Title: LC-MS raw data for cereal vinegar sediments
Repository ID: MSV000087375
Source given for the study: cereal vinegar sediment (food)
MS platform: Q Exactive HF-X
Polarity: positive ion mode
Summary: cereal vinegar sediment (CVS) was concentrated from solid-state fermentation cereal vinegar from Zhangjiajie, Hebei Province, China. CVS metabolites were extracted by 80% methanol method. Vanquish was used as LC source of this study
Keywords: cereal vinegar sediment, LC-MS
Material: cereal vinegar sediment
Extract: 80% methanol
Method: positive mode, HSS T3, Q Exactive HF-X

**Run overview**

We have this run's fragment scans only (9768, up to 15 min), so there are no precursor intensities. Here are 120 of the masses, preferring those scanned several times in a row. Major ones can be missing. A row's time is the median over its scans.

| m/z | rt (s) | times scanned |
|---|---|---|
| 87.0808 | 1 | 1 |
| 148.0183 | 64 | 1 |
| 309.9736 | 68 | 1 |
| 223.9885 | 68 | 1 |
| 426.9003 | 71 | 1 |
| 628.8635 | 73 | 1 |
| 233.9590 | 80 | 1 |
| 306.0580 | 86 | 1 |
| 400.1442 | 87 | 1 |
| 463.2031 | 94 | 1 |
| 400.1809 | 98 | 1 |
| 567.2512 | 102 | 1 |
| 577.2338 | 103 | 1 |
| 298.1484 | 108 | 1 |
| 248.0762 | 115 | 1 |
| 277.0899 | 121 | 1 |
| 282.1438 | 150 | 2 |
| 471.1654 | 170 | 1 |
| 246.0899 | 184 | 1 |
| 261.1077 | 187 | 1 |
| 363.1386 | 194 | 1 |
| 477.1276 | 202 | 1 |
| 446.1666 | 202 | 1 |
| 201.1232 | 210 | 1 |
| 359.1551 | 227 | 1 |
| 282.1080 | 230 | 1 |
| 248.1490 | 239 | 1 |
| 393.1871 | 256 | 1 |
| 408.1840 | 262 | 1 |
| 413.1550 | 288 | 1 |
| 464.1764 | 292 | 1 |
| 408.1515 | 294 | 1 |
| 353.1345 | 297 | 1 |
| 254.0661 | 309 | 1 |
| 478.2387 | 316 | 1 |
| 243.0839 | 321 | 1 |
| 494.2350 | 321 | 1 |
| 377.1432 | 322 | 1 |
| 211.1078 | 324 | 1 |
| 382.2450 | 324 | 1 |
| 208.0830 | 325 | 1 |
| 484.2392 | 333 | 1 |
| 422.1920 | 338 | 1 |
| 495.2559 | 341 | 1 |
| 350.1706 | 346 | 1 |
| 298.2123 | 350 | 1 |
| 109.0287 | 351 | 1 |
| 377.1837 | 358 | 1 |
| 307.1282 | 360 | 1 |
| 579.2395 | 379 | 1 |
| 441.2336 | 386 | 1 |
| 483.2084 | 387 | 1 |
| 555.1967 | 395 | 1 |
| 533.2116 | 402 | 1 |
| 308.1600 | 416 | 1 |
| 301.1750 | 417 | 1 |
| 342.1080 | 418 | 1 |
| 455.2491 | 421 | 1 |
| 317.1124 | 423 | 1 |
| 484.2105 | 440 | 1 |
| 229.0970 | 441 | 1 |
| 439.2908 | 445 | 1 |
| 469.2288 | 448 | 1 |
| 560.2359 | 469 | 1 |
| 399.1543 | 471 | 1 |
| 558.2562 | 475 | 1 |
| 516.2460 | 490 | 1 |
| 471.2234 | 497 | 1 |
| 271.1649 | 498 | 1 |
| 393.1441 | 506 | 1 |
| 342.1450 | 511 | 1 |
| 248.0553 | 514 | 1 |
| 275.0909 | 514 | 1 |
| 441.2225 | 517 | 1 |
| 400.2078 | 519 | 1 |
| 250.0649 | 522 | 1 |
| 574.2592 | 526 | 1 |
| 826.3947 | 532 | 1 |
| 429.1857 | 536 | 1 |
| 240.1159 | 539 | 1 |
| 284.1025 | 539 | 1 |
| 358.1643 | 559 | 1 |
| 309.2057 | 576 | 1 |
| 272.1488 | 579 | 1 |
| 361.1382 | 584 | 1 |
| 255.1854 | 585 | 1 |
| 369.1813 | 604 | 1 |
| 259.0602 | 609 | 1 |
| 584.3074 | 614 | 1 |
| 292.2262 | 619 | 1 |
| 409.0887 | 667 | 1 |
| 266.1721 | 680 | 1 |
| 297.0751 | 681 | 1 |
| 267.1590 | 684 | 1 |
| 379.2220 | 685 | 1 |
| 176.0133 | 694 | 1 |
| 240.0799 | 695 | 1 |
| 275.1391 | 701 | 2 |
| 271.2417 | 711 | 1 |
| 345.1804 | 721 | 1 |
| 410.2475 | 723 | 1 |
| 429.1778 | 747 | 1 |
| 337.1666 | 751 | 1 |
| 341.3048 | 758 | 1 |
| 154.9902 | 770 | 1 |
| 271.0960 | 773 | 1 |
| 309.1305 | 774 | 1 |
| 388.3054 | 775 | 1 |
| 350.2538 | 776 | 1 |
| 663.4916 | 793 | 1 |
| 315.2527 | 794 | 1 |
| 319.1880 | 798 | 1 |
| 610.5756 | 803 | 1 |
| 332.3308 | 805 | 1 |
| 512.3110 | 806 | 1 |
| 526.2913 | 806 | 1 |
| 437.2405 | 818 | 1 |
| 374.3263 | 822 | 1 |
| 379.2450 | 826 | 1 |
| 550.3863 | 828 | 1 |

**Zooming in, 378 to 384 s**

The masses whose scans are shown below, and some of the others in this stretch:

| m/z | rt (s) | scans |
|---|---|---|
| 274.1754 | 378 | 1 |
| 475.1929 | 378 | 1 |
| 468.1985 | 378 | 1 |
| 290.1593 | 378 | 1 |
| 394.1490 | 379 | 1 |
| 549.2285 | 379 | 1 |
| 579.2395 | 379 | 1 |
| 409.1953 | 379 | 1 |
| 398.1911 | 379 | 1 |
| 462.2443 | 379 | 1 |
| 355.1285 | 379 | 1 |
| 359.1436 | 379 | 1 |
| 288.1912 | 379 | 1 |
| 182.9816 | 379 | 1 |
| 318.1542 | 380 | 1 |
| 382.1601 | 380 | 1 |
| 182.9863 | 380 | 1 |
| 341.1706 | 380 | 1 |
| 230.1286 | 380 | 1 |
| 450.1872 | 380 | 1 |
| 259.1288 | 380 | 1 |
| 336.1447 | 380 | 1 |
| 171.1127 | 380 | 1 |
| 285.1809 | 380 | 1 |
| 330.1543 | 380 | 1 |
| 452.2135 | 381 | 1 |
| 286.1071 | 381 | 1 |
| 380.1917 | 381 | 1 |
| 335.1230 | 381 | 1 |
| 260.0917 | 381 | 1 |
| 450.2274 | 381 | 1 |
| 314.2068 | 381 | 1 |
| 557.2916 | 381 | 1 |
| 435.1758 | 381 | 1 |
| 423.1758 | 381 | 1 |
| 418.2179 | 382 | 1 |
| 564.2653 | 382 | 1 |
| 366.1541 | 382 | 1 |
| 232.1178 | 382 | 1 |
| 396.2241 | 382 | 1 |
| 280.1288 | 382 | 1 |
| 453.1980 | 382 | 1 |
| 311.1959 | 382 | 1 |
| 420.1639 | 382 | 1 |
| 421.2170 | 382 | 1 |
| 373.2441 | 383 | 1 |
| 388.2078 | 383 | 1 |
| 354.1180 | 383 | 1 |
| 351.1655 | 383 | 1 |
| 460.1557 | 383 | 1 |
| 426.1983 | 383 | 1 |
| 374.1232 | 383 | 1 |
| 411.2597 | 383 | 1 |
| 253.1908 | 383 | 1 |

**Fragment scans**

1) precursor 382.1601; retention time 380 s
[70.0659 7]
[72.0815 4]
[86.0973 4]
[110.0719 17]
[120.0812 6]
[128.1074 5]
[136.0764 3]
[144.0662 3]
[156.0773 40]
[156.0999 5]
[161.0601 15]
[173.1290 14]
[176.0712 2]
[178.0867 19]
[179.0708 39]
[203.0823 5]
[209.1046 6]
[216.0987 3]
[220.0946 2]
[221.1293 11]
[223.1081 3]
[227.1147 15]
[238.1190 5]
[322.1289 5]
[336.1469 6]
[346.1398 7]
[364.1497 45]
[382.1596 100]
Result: Mass differences fit 2 H2O to 346.1398. Low-mass fragments fit 173.1290 C8H17N2O2+, 156.0773 C6H10N3O2+, 144.0662 C6H10NO3+, 136.0764 C8H10NO+, 128.1074 C7H14NO+, 120.0812 C8H10N+, 110.0719 C5H8N3+, 86.0973 C5H12N+, 72.0815 C4H10N+, 70.0659 C4H8N+. Commonly read as 110.0719 (histidine immonium), 70.0659 (proline immonium), though other structures fit.

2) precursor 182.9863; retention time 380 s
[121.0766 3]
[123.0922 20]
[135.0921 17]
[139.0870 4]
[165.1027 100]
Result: Unassigned.

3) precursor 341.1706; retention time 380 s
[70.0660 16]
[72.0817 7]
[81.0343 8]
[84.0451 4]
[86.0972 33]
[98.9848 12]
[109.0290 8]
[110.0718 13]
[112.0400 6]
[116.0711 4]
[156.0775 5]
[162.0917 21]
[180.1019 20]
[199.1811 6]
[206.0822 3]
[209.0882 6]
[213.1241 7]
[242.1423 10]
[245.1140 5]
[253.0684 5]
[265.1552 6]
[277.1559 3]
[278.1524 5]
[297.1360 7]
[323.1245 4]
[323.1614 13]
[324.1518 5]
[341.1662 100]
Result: Mass differences fit H2O to 323.1614, CH2O2 + H2O to 277.1559. Low-mass fragments fit 162.0917 C10H12NO+, 156.0775 C6H10N3O2+, 116.0711 C5H10NO2+, 112.0400 C5H6NO2+, 110.0718 C5H8N3+, 109.0290 C6H5O2+, 86.0972 C5H12N+, 84.0451 C4H6NO+, 81.0343 C5H5O+, 70.0660 C4H8N+. Commonly read as 110.0718 (histidine immonium), 86.0972 (leucine or isoleucine immonium), 70.0660 (proline immonium), though other structures fit.

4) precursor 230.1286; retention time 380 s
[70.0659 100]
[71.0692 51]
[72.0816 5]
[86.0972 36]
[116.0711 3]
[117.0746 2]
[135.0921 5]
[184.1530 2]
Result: Low-mass fragments fit 135.0921 C8H11N2+, 86.0972 C5H12N+, 72.0816 C4H10N+, 70.0659 C4H8N+. Commonly read as 86.0972 (leucine or isoleucine immonium), 70.0659 (proline immonium), though other structures fit.

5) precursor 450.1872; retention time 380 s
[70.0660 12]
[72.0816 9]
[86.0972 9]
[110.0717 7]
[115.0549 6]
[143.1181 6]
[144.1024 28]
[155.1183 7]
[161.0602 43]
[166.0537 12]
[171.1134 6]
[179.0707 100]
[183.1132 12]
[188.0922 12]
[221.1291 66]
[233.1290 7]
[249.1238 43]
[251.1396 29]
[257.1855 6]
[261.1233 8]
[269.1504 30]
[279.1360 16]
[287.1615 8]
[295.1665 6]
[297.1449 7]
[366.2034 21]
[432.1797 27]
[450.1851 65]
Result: Mass differences fit H2O to 432.1797. Formula candidates: C21H28N3O8+, score 0.72. The first would be C21H27N3O8 as [M+H]+. If C21H28N3O8+: fragments: 432.1797 C21H26N3O7+, 366.2034 C18H28N3O5+, 297.1449 C14H21N2O5+, 295.1665 C15H23N2O4+, 287.1615 C13H23N2O5+, 279.1360 C14H19N2O4+, 269.1504 C13H21N2O4+, 251.1396 C13H19N2O3+, 249.1238 C13H17N2O3+, 233.1290 C13H17N2O2+, 221.1291 C12H17N2O2+, 188.0922 C8H14NO4+, 183.1132 C9H15N2O2+, 179.0707 C10H11O3+, 171.1134 C8H15N2O2+, 161.0602 C10H9O2+, 155.1183 C8H15N2O+, 144.1024 C7H14NO2+, 143.1181 C7H15N2O+, 115.0549 C9H7+, 110.0717 C5H8N3+, 86.0972 C5H12N+, 72.0816 C4H10N+, 70.0660 C4H8N+.

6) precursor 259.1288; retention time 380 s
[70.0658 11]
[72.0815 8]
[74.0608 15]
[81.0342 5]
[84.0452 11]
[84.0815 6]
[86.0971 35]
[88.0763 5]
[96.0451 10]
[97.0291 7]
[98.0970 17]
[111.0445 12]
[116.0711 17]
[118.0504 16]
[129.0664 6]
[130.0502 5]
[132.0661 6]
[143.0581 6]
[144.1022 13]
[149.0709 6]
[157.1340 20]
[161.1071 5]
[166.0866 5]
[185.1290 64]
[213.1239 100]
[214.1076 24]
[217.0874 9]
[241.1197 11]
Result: C11H19N2O5+; most likely C11H18N2O5 as [M+H]+. No structure assigned. Likely class: Carboxylic acids and derivatives.
Peaks: m/z 70.0658 C4H8N+ | m/z 72.0815 C4H10N+ | m/z 74.0608 C3H8NO+ | m/z 81.0342 C5H5O+ | m/z 84.0452 C4H6NO+ | m/z 84.0815 C5H10N+ | m/z 86.0971 C5H12N+ | m/z 88.0763 C4H10NO+ | m/z 96.0451 C5H6NO+ | m/z 97.0291 C5H5O2+ | m/z 98.0970 C6H12N+ | m/z 111.0445 C6H7O2+ | m/z 116.0711 C5H10NO2+ | m/z 118.0504 C4H8NO3+ | m/z 129.0664 C5H9N2O2+ | m/z 130.0502 C5H8NO3+ | m/z 132.0661 C5H10NO3+ | m/z 144.1022 C7H14NO2+ | m/z 149.0709 C8H9N2O+ | m/z 157.1340 C8H17N2O+ | m/z 161.1071 C10H13N2+ | m/z 166.0866 C9H12NO2+ | m/z 185.1290 C9H17N2O2+ | m/z 213.1239 C10H17N2O3+ | m/z 214.1076 C10H16NO4+ | m/z 241.1197 C11H17N2O4+

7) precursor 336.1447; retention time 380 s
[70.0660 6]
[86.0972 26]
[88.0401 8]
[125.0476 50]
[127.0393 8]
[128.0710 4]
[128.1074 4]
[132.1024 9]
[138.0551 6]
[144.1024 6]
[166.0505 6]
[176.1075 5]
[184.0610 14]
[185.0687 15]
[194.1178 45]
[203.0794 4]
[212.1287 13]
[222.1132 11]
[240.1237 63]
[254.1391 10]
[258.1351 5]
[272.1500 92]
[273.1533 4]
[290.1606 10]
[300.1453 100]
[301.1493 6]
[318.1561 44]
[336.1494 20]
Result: Tentative composition C17H22NO6+.

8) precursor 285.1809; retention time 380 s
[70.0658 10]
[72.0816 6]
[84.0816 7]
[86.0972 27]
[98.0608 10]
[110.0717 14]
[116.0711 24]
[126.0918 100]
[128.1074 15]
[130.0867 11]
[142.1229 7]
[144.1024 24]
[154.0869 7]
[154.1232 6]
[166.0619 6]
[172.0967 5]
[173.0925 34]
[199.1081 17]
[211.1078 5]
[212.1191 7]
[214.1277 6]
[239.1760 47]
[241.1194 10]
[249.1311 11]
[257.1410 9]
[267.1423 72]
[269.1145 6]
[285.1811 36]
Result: C14H25N2O4+; most likely C14H24N2O4 as [M+H]+. No structure assigned.
Peaks: m/z 70.0658 C4H8N+ | m/z 72.0816 C4H10N+ | m/z 84.0816 C5H10N+ | m/z 86.0972 C5H12N+ | m/z 98.0608 C5H8NO+ | m/z 116.0711 C5H10NO2+ | m/z 126.0918 C7H12NO+ | m/z 128.1074 C7H14NO+ | m/z 130.0867 C6H12NO2+ | m/z 142.1229 C8H16NO+ | m/z 144.1024 C7H14NO2+ | m/z 154.0869 C8H12NO2+ | m/z 154.1232 C9H16NO+ | m/z 172.0967 C8H14NO3+ | m/z 173.0925 C7H13N2O3+ | m/z 199.1081 C9H15N2O3+ | m/z 211.1078 C10H15N2O3+ | m/z 239.1760 C13H23N2O2+ | m/z 241.1194 C11H17N2O4+ | m/z 285.1811 C14H25N2O4+ (precursor)

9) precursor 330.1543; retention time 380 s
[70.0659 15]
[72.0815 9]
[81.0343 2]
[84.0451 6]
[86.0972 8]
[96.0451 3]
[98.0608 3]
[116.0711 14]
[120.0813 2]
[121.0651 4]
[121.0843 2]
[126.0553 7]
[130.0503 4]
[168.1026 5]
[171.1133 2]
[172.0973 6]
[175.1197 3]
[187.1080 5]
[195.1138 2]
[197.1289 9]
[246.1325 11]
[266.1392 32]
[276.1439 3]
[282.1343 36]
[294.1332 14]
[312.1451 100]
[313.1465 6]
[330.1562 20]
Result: Formula only (level 4): ion C15H24NO7+; adduct uncertain.
Peaks: m/z 70.0659 C4H8N+ | m/z 72.0815 C4H10N+ | m/z 84.0451 C4H6NO+ | m/z 86.0972 C5H12N+ | m/z 116.0711 C5H10NO2+ | m/z 121.0651 C8H9O+ | m/z 126.0553 C6H8NO2+ | m/z 168.1026 C9H14NO2+ | m/z 172.0973 C8H14NO3+ | m/z 266.1392 C14H20NO4+ | m/z 282.1343 C14H20NO5+ | m/z 312.1451 C15H22NO6+ | m/z 330.1562 C15H24NO7+ (precursor)

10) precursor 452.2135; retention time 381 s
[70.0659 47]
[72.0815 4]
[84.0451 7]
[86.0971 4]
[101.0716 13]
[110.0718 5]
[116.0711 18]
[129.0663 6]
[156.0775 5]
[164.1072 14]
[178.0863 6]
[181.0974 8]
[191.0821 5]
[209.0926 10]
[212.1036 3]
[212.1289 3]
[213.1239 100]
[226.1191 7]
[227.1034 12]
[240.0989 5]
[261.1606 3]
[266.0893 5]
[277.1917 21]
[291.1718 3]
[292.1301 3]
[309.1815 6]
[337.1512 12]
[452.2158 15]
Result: Tentative composition C20H30N5O7+.
Peaks: m/z 70.0659 C4H8N+ | m/z 84.0451 C4H6NO+ | m/z 86.0971 C5H12N+ | m/z 101.0716 C4H9N2O+ | m/z 110.0718 C5H8N3+ | m/z 116.0711 C5H10NO2+ | m/z 129.0663 C5H9N2O2+ | m/z 156.0775 C6H10N3O2+ | m/z 164.1072 C10H14NO+ | m/z 178.0863 C10H12NO2+ | m/z 181.0974 C9H13N2O2+ | m/z 191.0821 C10H11N2O2+ | m/z 209.0926 C10H13N2O3+ | m/z 213.1239 C10H17N2O3+ | m/z 226.1191 C10H16N3O3+ | m/z 227.1034 C10H15N2O4+ | m/z 240.0989 C10H14N3O4+ | m/z 266.0893 C10H12N5O4+ | m/z 277.1917 C16H25N2O2+ | m/z 309.1815 C16H25N2O4+ | m/z 337.1512 C15H21N4O5+ | m/z 452.2158 C20H30N5O7+ (precursor)

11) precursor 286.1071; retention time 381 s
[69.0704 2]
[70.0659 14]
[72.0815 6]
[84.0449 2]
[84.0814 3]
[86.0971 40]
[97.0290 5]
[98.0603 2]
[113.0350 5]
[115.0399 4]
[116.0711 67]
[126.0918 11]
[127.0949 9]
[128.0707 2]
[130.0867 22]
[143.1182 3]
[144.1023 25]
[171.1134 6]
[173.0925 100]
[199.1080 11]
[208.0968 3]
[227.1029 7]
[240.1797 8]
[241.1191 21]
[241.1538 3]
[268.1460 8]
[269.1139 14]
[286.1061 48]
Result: Tentative composition C16H16NO4+. The call may need more than this one scan.

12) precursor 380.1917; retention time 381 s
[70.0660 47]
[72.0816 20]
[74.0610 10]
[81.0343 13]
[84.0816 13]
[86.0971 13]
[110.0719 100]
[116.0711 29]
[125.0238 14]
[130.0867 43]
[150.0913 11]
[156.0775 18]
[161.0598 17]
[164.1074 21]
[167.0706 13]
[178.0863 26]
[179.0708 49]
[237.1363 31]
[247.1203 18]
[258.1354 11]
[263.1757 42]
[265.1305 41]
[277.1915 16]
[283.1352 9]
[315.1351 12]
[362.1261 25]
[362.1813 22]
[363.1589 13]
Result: Low-mass fragments fit 164.1074 C10H14NO+, 156.0775 C6H10N3O2+, 130.0867 C6H12NO2+, 125.0238 C6H5O3+, 116.0711 C5H10NO2+, 110.0719 C5H8N3+, 86.0971 C5H12N+, 84.0816 C5H10N+, 81.0343 C5H5O+, 72.0816 C4H10N+. Commonly read as 110.0719 (histidine immonium), though other structures fit.

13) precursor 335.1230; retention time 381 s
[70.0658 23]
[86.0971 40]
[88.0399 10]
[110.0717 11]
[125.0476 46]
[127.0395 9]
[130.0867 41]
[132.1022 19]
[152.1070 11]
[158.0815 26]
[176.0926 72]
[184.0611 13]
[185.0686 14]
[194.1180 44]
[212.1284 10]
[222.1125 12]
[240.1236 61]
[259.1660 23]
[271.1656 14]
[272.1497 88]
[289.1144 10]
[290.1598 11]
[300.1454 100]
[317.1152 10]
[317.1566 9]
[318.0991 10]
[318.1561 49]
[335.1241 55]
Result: Mass differences fit NH3 to 318.0991, H2O to 317.1152. Low-mass fragments fit 158.0815 C7H12NO3+, 132.1022 C6H14NO2+, 130.0867 C6H12NO2+, 127.0395 C6H7O3+, 110.0717 C5H8N3+, 88.0399 C3H6NO2+, 86.0971 C5H12N+, 70.0658 C4H8N+. Commonly read as 86.0971 (leucine or isoleucine immonium), 70.0658 (proline immonium), though other structures fit.

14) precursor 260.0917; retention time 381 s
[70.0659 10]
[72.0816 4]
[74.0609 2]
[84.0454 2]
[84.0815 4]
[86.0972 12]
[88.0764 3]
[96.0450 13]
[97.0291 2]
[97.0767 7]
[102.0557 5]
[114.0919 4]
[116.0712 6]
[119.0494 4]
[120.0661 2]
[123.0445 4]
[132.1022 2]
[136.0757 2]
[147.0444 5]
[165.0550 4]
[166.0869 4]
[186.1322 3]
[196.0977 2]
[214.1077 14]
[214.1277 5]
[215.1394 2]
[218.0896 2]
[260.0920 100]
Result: Tentative composition C14H14NO4+.

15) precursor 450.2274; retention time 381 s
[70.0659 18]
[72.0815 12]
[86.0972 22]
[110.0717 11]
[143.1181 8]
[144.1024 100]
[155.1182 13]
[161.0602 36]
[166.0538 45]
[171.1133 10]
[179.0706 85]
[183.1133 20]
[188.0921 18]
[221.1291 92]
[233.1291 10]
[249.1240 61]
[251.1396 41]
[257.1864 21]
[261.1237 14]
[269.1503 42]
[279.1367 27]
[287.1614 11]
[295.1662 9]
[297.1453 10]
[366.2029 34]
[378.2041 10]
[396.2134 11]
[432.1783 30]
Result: Low-mass fragments fit 171.1133 C8H15N2O2+, 155.1182 C8H15N2O+, 144.1024 C7H14NO2+, 143.1181 C7H15N2O+, 110.0717 C5H8N3+, 86.0972 C5H12N+, 72.0815 C4H10N+, 70.0659 C4H8N+. Commonly read as 86.0972 (leucine or isoleucine immonium), 70.0659 (proline immonium), though other structures fit.

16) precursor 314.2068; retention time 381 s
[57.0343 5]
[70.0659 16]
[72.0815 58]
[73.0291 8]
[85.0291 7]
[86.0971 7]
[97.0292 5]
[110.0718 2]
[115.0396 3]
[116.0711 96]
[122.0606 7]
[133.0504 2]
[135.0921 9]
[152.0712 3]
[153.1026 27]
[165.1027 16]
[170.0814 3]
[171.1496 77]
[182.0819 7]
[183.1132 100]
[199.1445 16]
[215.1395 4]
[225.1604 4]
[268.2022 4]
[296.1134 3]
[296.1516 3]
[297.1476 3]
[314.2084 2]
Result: [M+H]+ of C15H27N3O4; a weak lead is Val-Val-Pro, CC(C)C(N)C(=O)NC(C(=O)N1CCCC1C(=O)O)C(C)C or something close to it.
Ranked candidates for C15H27N3O4 [M+H]+: Val-Val-Pro, CC(C)C(N)C(=O)NC(C(=O)N1CCCC1C(=O)O)C(C)C, p=0.16 | not listed, p=0.84
Peaks: m/z 57.0343 C3H5O+ | m/z 70.0659 C4H8N+ | m/z 72.0815 C4H10N+ | m/z 73.0291 C3H5O2+ | m/z 85.0291 C4H5O2+ | m/z 86.0971 C5H12N+ | m/z 97.0292 C5H5O2+ | m/z 116.0711 C5H10NO2+ | m/z 122.0606 C7H8NO+ | m/z 135.0921 C8H11N2+ | m/z 153.1026 C8H13N2O+ | m/z 165.1027 C9H13N2O+ | m/z 171.1496 C9H19N2O+ | m/z 182.0819 C9H12NO3+ | m/z 183.1132 C9H15N2O2+ | m/z 199.1445 C10H19N2O2+ | m/z 215.1395 C10H19N2O3+ | m/z 314.2084 C15H28N3O4+ (precursor)

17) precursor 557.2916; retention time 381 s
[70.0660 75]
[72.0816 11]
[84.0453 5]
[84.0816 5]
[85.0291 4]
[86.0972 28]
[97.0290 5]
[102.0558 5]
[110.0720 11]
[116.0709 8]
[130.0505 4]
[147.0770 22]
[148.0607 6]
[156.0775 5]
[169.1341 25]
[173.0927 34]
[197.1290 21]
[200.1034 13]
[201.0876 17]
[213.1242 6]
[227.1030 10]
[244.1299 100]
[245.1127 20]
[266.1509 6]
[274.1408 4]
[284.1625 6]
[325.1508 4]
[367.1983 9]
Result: C24H41N6O9+; most likely C24H40N6O9 as [M+H]+. No structure assigned. This scan alone may not settle the call.
Peaks: m/z 70.0660 C4H8N+ | m/z 72.0816 C4H10N+ | m/z 84.0453 C4H6NO+ | m/z 84.0816 C5H10N+ | m/z 86.0972 C5H12N+ | m/z 97.0290 C5H5O2+ | m/z 102.0558 C4H8NO2+ | m/z 110.0720 C5H8N3+ | m/z 116.0709 C5H10NO2+ | m/z 130.0505 C5H8NO3+ | m/z 147.0770 C5H11N2O3+ | m/z 148.0607 C5H10NO4+ | m/z 156.0775 C6H10N3O2+ | m/z 169.1341 C9H17N2O+ | m/z 173.0927 C7H13N2O3+ | m/z 197.1290 C10H17N2O2+ | m/z 200.1034 C8H14N3O3+ | m/z 201.0876 C8H13N2O4+ | m/z 213.1242 C10H17N2O3+ | m/z 227.1030 C10H15N2O4+ | m/z 244.1299 C10H18N3O4+ | m/z 245.1127 C8H15N5O4+• | m/z 266.1509 C13H20N3O3+ | m/z 274.1408 C11H20N3O5+ | m/z 284.1625 C13H22N3O4+ | m/z 325.1508 C13H25O9+

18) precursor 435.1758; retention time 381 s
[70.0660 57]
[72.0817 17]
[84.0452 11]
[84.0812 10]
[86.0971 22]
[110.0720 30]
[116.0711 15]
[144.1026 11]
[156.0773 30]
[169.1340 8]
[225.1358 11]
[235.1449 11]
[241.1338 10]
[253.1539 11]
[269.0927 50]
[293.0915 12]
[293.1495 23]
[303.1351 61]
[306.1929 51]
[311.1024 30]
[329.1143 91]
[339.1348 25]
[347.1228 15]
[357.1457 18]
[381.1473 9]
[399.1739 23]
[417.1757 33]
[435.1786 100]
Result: Mass differences fit C5H8O4 to 303.1351. Low-mass fragments fit 169.1340 C9H17N2O+, 156.0773 C6H10N3O2+, 144.1026 C7H14NO2+, 116.0711 C5H10NO2+, 110.0720 C5H8N3+, 86.0971 C5H12N+, 84.0812 C5H10N+, 84.0452 C4H6NO+. Commonly read as 110.0720 (histidine immonium), 86.0971 (leucine or isoleucine immonium), though other structures fit.

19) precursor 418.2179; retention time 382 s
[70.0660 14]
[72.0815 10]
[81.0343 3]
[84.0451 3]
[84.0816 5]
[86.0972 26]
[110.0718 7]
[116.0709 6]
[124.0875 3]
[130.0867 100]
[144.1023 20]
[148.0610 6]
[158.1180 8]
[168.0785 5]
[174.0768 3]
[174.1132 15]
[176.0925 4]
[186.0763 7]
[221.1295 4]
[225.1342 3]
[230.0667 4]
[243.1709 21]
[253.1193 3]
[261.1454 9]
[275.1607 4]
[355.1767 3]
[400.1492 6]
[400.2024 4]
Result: Tentative composition C18H32N3O8+.
Peaks: m/z 70.0660 C4H8N+ | m/z 72.0815 C4H10N+ | m/z 84.0816 C5H10N+ | m/z 86.0972 C5H12N+ | m/z 110.0718 C5H8N3+ | m/z 116.0709 C5H10NO2+ | m/z 130.0867 C6H12NO2+ | m/z 144.1023 C7H14NO2+ | m/z 148.0610 C5H10NO4+ | m/z 158.1180 C8H16NO2+ | m/z 174.1132 C8H16NO3+ | m/z 186.0763 C8H12NO4+ | m/z 243.1709 C12H23N2O3+ | m/z 261.1454 C11H21N2O5+ | m/z 275.1607 C12H23N2O5+

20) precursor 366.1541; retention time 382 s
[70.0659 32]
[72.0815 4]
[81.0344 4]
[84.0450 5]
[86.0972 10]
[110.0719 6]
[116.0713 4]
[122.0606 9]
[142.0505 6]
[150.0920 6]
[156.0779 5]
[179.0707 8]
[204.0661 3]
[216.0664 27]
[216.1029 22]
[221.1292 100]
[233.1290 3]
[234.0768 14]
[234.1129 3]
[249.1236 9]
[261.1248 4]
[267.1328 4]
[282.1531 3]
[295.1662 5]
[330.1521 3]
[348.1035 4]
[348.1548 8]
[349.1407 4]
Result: Low-mass fragments fit 150.0920 C9H12NO+, 142.0505 C6H8NO3+, 122.0606 C7H8NO+, 110.0719 C5H8N3+, 86.0972 C5H12N+, 84.0450 C4H6NO+, 70.0659 C4H8N+. Commonly read as 70.0659 (proline immonium), though other structures fit.

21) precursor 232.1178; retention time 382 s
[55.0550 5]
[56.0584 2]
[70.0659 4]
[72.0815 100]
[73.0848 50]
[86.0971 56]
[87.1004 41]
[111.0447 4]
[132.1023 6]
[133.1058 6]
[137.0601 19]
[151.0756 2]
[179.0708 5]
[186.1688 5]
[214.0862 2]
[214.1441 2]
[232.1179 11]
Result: C10H18NO5+; most likely C10H17NO5 as [M+H]+. No structure assigned. Likely class: Carboxylic acids and derivatives.
Peaks: m/z 55.0550 C4H7+ | m/z 72.0815 C4H10N+ | m/z 86.0971 C5H12N+ | m/z 132.1023 C6H14NO2+ | m/z 137.0601 C8H9O2+ | m/z 179.0708 C10H11O3+ | m/z 232.1179 C10H18NO5+ (precursor)

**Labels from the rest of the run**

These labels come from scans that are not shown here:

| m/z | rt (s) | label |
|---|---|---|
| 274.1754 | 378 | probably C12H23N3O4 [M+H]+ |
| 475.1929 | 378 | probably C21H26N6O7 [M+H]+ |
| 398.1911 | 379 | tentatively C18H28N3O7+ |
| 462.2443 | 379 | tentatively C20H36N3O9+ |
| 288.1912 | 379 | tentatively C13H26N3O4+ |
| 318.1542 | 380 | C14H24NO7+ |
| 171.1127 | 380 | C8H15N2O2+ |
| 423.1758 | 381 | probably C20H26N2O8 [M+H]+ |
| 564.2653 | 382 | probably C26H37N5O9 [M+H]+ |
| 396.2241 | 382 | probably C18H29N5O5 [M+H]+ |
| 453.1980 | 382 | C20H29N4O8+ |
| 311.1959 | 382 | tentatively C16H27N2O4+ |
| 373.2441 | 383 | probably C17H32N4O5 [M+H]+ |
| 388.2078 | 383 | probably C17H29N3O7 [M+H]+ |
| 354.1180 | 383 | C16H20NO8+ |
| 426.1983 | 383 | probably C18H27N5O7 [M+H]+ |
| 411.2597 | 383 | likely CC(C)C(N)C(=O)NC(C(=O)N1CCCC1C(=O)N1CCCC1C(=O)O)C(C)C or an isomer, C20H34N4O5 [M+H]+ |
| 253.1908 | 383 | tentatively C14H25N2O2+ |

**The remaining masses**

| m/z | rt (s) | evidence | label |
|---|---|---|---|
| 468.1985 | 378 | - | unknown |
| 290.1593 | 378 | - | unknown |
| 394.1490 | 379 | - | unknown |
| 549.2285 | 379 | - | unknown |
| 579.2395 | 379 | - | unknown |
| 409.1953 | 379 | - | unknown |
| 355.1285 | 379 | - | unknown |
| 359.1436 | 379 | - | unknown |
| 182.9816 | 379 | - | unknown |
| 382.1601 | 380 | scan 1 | unknown |
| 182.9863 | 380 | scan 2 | unknown |
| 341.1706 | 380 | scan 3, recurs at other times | unknown (perhaps background, or a peak's tail) |
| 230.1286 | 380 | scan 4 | unknown |
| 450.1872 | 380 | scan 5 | unknown |
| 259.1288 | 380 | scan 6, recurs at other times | probably C11H18N2O5 [M+H]+ (perhaps background, or a peak's tail) |
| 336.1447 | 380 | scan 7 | tentatively C17H22NO6+ |
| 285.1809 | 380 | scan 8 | probably C14H24N2O4 [M+H]+ |
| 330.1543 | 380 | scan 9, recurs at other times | C15H24NO7+ (perhaps background, or a peak's tail) |
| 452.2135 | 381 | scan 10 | tentatively C20H30N5O7+ |
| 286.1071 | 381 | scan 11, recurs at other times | tentatively C16H16NO4+ (perhaps background, or a peak's tail) |
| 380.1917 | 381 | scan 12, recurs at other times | unknown (perhaps background, or a peak's tail) |
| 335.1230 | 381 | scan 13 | unknown |
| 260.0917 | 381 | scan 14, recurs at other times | tentatively C14H14NO4+ (perhaps background, or a peak's tail) |
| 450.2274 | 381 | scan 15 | unknown |
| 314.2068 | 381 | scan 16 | tentatively Val-Val-Pro or an isomer, C15H27N3O4 [M+H]+ |
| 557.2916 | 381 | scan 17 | probably C24H40N6O9 [M+H]+ |
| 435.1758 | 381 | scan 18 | unknown |
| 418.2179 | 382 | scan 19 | tentatively C18H32N3O8+ |
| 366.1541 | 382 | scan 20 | unknown |
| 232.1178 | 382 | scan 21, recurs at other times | probably C10H17NO5 [M+H]+ (perhaps background, or a peak's tail) |
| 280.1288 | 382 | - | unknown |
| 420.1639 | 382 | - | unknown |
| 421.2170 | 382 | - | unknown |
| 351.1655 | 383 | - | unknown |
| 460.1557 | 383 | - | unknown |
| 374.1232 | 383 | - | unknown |